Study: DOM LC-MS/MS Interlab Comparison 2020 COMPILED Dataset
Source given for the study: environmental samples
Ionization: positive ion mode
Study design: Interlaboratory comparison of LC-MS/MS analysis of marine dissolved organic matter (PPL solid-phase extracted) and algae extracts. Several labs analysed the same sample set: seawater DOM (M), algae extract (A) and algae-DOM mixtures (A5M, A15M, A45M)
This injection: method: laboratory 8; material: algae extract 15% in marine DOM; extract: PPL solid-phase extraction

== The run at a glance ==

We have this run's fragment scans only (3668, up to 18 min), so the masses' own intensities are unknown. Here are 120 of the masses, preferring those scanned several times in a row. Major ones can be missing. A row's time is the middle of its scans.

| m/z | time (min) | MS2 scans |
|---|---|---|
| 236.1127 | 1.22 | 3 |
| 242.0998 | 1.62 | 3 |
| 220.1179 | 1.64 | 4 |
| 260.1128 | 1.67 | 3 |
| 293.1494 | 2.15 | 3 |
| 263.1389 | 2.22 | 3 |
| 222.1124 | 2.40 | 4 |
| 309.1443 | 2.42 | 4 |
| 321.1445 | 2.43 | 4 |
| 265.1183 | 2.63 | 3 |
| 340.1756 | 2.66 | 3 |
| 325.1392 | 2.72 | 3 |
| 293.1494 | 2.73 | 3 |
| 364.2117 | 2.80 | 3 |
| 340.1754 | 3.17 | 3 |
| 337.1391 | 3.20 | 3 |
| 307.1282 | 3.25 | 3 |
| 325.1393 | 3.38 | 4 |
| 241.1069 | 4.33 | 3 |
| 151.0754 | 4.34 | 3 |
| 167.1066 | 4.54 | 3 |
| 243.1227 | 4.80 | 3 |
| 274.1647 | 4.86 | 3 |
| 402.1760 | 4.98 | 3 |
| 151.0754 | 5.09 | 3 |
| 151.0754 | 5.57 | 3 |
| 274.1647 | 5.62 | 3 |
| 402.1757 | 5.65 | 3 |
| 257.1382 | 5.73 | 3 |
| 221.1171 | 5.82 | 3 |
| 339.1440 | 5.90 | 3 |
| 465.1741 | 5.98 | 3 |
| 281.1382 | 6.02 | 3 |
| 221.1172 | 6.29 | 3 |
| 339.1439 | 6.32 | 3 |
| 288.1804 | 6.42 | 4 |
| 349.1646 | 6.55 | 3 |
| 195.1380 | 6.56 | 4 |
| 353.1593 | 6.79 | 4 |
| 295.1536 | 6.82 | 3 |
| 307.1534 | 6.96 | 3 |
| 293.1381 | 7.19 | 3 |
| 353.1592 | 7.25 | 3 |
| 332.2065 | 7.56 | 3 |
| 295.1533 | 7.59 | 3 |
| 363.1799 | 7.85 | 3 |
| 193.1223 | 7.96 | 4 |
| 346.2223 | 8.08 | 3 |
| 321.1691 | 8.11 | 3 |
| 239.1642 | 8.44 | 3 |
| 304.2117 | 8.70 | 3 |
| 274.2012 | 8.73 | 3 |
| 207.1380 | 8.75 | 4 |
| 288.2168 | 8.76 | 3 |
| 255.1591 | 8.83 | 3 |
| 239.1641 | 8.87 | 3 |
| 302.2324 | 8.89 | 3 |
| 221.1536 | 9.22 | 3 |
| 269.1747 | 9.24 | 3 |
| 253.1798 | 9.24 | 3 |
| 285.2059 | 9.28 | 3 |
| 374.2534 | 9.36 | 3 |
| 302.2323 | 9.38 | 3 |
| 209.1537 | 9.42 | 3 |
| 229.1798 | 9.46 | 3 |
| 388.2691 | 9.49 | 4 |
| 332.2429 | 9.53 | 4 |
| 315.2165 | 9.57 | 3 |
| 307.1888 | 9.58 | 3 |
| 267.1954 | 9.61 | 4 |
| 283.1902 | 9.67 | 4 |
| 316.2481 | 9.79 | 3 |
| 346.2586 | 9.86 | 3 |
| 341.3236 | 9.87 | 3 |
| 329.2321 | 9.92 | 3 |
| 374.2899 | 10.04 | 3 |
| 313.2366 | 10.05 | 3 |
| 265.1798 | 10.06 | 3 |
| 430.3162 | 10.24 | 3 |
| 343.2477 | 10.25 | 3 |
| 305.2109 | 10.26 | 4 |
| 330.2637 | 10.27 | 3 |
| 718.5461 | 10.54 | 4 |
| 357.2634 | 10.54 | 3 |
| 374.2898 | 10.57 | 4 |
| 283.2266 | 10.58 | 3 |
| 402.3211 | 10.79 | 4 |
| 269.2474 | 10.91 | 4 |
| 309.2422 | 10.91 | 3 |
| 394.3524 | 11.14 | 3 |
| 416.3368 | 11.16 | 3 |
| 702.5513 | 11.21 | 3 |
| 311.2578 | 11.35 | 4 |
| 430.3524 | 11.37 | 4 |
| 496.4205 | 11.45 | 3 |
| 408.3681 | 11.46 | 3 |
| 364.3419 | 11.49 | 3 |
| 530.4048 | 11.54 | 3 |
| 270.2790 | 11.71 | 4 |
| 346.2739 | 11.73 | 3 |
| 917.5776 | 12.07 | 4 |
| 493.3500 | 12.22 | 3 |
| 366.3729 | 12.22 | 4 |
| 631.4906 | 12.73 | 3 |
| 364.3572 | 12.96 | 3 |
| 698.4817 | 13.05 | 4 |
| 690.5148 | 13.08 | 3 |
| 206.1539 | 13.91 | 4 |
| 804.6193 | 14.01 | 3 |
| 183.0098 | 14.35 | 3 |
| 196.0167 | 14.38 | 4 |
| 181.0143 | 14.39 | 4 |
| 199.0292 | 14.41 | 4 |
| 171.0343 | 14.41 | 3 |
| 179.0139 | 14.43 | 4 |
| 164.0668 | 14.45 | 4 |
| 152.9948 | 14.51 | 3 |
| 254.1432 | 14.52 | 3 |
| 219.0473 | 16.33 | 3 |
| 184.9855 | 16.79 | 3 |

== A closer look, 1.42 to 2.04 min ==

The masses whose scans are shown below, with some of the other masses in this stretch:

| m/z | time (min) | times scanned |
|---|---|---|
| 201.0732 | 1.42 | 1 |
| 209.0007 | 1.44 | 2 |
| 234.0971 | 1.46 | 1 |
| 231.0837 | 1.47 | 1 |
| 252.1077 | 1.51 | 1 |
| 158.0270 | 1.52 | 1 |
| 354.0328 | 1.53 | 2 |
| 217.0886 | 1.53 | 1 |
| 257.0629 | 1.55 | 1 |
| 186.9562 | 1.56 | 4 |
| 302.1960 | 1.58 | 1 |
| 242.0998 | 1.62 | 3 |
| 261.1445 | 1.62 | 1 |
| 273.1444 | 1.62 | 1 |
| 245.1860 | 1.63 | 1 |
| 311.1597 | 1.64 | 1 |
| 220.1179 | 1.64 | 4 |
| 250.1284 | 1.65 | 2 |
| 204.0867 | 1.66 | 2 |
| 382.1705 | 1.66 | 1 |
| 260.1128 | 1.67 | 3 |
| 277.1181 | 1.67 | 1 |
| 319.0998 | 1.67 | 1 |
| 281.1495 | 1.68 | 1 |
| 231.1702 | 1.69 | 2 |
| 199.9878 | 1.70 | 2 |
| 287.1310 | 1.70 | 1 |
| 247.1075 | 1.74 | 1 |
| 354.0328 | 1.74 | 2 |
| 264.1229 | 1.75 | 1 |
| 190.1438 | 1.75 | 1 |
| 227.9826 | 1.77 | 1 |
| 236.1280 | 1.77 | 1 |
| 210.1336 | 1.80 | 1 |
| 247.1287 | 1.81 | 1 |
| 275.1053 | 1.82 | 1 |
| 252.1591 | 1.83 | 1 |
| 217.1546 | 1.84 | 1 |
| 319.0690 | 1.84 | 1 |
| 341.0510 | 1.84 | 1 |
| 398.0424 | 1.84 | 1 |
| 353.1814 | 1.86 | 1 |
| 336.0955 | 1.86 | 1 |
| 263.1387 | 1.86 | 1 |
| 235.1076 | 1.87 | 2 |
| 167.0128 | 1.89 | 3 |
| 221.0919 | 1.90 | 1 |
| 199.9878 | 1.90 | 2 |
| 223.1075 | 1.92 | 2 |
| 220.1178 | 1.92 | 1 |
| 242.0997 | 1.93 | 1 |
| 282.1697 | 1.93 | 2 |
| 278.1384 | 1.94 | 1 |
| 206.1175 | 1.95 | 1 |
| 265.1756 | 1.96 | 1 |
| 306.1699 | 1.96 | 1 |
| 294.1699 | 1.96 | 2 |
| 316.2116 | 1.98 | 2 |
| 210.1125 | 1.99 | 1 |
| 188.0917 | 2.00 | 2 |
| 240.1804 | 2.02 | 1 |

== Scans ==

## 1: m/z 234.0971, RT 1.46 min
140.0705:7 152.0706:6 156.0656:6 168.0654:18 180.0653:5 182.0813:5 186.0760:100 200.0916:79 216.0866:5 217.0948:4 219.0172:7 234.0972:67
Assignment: Assigned ions: 186.0760 C8H12NO4+, 168.0654 C8H10NO3+, 140.0705 C7H10NO2+. C9H16NO6+; most likely C9H15NO6 as [M+H]+. No structure assigned. Estimated probability 0.75.

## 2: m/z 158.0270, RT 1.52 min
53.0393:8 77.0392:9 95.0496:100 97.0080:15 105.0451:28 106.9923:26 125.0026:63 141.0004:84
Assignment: Assigned product ions: 141.0004 C6H5O2S+, 95.0496 C6H7O+, 77.0392 C6H5+. Ion formula C6H8NO2S+; adduct and structure open. Estimated probability 1.00. Likely class: Benzene and substituted derivatives.

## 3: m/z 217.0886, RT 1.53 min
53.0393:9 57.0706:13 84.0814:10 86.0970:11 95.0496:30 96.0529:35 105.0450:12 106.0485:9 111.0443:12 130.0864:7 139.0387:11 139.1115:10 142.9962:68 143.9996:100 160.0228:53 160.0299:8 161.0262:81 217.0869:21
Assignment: Likely magnesium adduct ion: MgC4H16N3O4Na+. Estimated probability 0.55.

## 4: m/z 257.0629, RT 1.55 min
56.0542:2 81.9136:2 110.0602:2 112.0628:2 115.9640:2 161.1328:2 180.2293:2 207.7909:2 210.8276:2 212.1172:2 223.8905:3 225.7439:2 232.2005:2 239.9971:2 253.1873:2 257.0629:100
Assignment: Tentative composition C9H14NaO7+. Another ion of the same compound would help confirm this.

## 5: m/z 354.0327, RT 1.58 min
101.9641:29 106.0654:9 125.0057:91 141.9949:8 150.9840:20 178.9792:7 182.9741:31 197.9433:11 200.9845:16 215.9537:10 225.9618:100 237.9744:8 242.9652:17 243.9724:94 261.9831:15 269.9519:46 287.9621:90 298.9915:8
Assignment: Reads as inorganic or metal-containing ion. Estimated probability 0.80.

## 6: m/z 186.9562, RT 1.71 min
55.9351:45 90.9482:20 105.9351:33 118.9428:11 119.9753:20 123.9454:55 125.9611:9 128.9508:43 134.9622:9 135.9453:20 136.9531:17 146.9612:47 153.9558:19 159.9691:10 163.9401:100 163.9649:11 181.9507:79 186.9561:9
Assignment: Reads as inorganic or metal-containing ion. Estimated probability 0.80.

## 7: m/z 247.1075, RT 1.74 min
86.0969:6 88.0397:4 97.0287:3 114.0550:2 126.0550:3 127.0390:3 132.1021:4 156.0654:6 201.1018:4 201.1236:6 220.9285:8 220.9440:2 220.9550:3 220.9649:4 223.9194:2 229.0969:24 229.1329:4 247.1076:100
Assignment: Precursor loses H2O to 229.0969, CH2O2 to 201.1018. Assigned ions: 229.0969 C13H13N2O2+, 201.1018 C12H13N2O+, 156.0654 C7H10NO3+, 88.0397 C3H6NO2+. C13H15N2O3+; most likely C13H14N2O3 as [M+H]+. No structure assigned. Estimated probability 0.78.

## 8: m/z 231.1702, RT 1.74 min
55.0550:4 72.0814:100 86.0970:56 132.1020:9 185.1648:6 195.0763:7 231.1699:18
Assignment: Assigned product ions: 132.1020 C6H14NO2+, 86.0970 C5H12N+, 72.0814 C4H10N+. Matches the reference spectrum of ValylIsoleucine. Formula C11H22N2O3, ion [M+H]+, structure CCC(C)C(NC(=O)C(N)C(C)C)C(=O)O. Regioisomers cannot be ruled out by MS2. Class: Organic acids and derivatives > Carboxylic acids and derivatives.

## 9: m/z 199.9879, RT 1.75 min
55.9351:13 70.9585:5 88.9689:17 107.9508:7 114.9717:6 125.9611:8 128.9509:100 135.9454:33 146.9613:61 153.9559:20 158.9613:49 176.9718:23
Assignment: Reads as inorganic or metal-containing ion. Estimated probability 0.80.

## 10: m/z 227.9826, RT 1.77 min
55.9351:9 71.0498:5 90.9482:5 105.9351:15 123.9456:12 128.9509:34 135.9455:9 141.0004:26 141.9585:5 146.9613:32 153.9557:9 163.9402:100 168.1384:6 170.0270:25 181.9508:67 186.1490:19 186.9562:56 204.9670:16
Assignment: Reads as inorganic or metal-containing ion. Estimated probability 0.80.

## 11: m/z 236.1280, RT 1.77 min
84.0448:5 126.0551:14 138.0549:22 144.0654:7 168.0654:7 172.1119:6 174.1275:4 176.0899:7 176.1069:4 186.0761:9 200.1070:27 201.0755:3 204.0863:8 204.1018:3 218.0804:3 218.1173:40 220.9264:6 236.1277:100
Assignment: Assigned product ions: 218.1173 C13H16NO2+, 200.1070 C13H14NO+. Ion formula C13H18NO3+; adduct and structure open. Estimated probability 0.99.

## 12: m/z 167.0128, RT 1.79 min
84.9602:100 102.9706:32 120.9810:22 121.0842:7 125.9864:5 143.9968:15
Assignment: Reads as inorganic or metal-containing ion. Estimated probability 0.80.

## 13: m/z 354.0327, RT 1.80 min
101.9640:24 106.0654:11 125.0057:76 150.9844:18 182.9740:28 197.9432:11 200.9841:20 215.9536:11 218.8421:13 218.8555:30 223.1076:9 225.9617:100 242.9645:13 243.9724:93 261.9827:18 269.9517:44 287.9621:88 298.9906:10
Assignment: Reads as inorganic or metal-containing ion. Estimated probability 0.80.

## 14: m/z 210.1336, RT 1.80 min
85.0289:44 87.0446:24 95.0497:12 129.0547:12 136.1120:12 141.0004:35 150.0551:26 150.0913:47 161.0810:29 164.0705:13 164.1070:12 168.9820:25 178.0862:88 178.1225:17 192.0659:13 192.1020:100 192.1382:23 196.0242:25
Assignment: Ion formula C8H20NO5+; adduct and structure open. A better scan would help confirm this.

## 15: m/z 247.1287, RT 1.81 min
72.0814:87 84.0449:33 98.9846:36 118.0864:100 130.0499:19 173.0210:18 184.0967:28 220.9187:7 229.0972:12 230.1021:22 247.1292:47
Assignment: Assigned product ions: 118.0864 C5H12NO2+, 72.0814 C4H10N+. C10H19N2O5+; most likely C10H18N2O5 as [M+H]+. No structure assigned. Estimated probability 0.97.
Structure candidates for C10H18N2O5 [M+H]+, most likely first:
  gamma-glutamylvaline, CC(C)C(NC(=O)CCC(N)C(=O)O)C(=O)O (0.17)
  2-amino-5-[[(1S)-1-carboxybutyl]amino]-5-oxopentanoic acid, CCCC(NC(=O)CCC(N)C(=O)O)C(=O)O (0.09)
  other (0.74)

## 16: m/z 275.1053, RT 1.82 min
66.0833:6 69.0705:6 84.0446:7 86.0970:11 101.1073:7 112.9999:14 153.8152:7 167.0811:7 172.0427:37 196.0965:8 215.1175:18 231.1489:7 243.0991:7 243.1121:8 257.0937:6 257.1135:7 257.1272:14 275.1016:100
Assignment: Fragments with one fitting formula: 101.1073 C5H13N2+, 86.0970 C5H12N+, 84.0446 C4H6NO+, 69.0705 C5H9+. Possible markers: 86.0970 (leucine or isoleucine immonium), 84.0446 (glutamate or glutamine fragment). No formula scored well. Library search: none.

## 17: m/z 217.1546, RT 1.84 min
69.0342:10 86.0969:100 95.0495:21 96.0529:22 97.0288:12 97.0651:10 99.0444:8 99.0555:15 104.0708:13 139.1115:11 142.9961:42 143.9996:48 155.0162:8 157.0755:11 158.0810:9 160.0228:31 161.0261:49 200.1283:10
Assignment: Precursor loses NH3 to 200.1283. Assigned ions: 139.1115 C9H15O+, 104.0708 C4H10NO2+, 99.0555 C4H7N2O+, 97.0288 C5H5O2+, 95.0495 C6H7O+, 86.0969 C5H12N+. Tentative composition C10H21N2O3+.

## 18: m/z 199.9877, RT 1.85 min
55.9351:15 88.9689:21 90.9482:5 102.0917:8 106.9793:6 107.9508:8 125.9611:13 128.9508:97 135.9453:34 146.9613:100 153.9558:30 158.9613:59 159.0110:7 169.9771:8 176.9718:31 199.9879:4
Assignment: Reads as inorganic or metal-containing ion. Estimated probability 0.80.

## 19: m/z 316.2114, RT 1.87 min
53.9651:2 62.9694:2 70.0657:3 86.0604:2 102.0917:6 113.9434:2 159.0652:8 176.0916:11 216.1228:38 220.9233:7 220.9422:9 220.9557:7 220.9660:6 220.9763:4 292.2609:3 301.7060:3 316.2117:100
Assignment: Assigned ions: 216.1228 C10H18NO4+, 176.0916 C7H14NO4+, 159.0652 C7H11O4+. Tentative composition C16H30NO5+. Estimated probability 0.69.
Structure candidates for C16H29NO5 [M+H]+, most likely first:
  C=C(CC(=O)OC)OOCCN1C(C)(C)CC(O)CC1(C)C (0.17)
  COC(=O)CCC(=O)OCCN1C(C)(C)CC(O)CC1(C)C (0.08)
  other (0.75)

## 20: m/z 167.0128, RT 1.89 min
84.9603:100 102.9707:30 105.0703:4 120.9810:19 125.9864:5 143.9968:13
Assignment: Reads as inorganic or metal-containing ion. Estimated probability 0.80.

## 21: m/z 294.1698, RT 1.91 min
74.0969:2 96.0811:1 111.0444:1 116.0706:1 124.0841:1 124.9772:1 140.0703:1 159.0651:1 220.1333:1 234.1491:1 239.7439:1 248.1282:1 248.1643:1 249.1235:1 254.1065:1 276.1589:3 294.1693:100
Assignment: Precursor loses H2O to 276.1589, CH2O2 to 248.1643, C2H6O to 248.1282, C2H4O2 to 234.1491. Assigned ions: 248.1643 C15H22NO2+, 74.0969 C4H12N+. Ion formula C16H24NO4+; adduct and structure open. Estimated probability 0.98.

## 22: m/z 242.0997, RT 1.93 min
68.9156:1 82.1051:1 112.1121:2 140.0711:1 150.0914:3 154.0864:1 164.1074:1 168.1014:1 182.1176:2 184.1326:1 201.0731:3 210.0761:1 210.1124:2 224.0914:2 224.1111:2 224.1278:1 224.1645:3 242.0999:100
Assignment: Ion formula C9H17NNaO5+; adduct and structure open. Another ion of the same compound would help confirm this.

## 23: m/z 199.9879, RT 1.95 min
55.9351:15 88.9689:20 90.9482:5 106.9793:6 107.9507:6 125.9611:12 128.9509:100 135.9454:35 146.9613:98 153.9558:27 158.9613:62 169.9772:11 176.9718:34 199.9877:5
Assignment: Reads as inorganic or metal-containing ion. Estimated probability 0.80.

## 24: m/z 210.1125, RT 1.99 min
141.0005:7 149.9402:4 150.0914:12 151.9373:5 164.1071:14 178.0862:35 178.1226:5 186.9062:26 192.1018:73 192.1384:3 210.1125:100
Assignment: Precursor loses H2O to 192.1018, CH4O to 178.0862, CH2O2 to 164.1071, C2H4O2 to 150.0914. Fragments: 192.1018 C11H14NO2+, 178.0862 C10H12NO2+. C11H16NO3+; most likely C11H15NO3 as [M+H]+. No structure assigned. Estimated probability 0.88.

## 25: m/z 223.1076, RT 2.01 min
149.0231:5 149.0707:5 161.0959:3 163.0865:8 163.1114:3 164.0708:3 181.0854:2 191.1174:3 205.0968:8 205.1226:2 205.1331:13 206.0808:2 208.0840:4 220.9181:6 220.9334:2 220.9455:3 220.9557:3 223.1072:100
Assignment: Precursor loses NH3 to 206.0808, H2O to 205.0968, C2H4O2 to 163.0865. Assigned ions: 205.0968 C11H13N2O2+, 163.0865 C9H11N2O+. C11H15N2O3+; most likely C11H14N2O3 as [M+H]+. No structure assigned. Estimated probability 0.76.

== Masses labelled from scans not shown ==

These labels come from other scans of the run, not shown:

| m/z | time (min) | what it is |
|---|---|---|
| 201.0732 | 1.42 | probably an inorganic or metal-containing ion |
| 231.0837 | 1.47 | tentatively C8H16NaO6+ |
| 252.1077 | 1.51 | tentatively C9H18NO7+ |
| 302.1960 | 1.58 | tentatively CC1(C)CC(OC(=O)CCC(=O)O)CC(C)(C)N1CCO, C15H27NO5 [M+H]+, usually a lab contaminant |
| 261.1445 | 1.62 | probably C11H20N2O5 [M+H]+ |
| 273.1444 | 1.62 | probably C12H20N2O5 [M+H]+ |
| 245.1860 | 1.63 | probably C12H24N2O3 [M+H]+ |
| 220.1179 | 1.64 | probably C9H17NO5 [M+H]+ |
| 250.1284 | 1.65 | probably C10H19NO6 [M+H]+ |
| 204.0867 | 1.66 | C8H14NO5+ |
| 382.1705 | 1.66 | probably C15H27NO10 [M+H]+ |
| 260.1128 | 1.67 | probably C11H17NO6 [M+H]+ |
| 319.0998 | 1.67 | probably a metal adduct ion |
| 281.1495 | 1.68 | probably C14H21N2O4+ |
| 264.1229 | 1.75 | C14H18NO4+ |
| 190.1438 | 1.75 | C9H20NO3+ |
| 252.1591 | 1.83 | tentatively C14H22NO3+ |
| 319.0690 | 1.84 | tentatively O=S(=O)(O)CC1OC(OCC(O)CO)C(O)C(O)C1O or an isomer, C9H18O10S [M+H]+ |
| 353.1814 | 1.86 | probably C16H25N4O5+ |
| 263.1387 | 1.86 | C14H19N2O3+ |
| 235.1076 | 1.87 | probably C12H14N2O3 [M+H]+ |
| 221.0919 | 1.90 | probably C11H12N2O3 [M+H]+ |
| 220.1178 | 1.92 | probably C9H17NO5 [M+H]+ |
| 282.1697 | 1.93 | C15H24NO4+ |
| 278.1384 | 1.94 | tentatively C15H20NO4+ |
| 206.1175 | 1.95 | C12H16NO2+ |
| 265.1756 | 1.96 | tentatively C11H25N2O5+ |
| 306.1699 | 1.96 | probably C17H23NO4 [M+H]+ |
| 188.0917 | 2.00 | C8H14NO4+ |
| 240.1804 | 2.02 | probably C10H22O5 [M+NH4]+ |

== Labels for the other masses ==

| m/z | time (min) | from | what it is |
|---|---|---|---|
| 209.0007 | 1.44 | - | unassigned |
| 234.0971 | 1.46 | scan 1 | probably C9H15NO6 [M+H]+ |
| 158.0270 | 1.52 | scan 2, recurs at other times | C6H8NO2S+ (perhaps background, or a peak's tail) |
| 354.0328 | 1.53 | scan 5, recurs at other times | probably an inorganic or metal-containing ion (perhaps background, or a peak's tail) |
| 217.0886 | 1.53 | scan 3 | probably a magnesium adduct ion |
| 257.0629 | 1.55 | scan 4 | tentatively C9H14NaO7+ |
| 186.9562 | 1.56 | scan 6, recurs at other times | probably an inorganic or metal-containing ion (perhaps background, or a peak's tail) |
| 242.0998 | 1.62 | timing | probably [M+Na]+ of the molecule that gives 220.1179 (C9H17NO5) |
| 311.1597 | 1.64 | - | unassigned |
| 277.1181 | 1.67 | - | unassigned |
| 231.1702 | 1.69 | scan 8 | putatively ValylIsoleucine or an isomer, C11H22N2O3 [M+H]+ |
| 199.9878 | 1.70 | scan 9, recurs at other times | probably an inorganic or metal-containing ion (perhaps background, or a peak's tail) |
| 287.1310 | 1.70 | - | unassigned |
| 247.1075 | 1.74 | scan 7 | probably C13H14N2O3 [M+H]+ |
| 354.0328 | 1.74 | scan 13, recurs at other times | probably an inorganic or metal-containing ion (perhaps background, or a peak's tail) |
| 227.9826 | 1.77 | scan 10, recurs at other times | probably an inorganic or metal-containing ion (perhaps background, or a peak's tail) |
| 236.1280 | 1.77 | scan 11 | C13H18NO3+ |
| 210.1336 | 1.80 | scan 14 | probably C8H20NO5+ |
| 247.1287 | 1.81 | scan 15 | probably C10H18N2O5 [M+H]+ |
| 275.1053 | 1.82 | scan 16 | unassigned |
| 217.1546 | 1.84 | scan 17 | tentatively C10H21N2O3+ |
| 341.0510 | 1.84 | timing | probably [M+Na]+ of the molecule that gives 319.0690 (tentatively O=S(=O)(O)CC1OC(OCC(O)CO)C(O)C(O)C1O or an isomer) |
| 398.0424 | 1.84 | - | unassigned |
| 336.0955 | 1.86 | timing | probably [M+NH4]+ of the molecule that gives 319.0690 (tentatively O=S(=O)(O)CC1OC(OCC(O)CO)C(O)C(O)C1O or an isomer) |
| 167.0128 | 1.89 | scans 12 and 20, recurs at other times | probably an inorganic or metal-containing ion (perhaps background, or a peak's tail) |
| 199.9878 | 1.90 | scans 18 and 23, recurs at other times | probably an inorganic or metal-containing ion (perhaps background, or a peak's tail) |
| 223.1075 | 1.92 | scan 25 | probably C11H14N2O3 [M+H]+ |
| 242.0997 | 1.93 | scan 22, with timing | probably [M+Na]+ of the molecule that gives 220.1178 (C9H17NO5) |
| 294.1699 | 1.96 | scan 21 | C16H24NO4+ |
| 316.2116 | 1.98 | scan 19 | tentatively C16H30NO5+ |
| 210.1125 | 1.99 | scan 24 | probably C11H15NO3 [M+H]+ |

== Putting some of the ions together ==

- At 1.64 min, 2 masses probably come from one molecule, C9H17NO5: 220.1179 [M+H]+ and 242.0998 [M+Na]+.
- At 1.84 min, 3 masses probably come from one molecule, tentatively O=S(=O)(O)CC1OC(OCC(O)CO)C(O)C(O)C1O or an isomer (C9H18O10S): 319.0690 [M+H]+, 341.0510 [M+Na]+ and 336.0955 [M+NH4]+.
- At 1.92 min, 2 masses probably come from one molecule, C9H17NO5: 220.1178 [M+H]+ and 242.0997 [M+Na]+.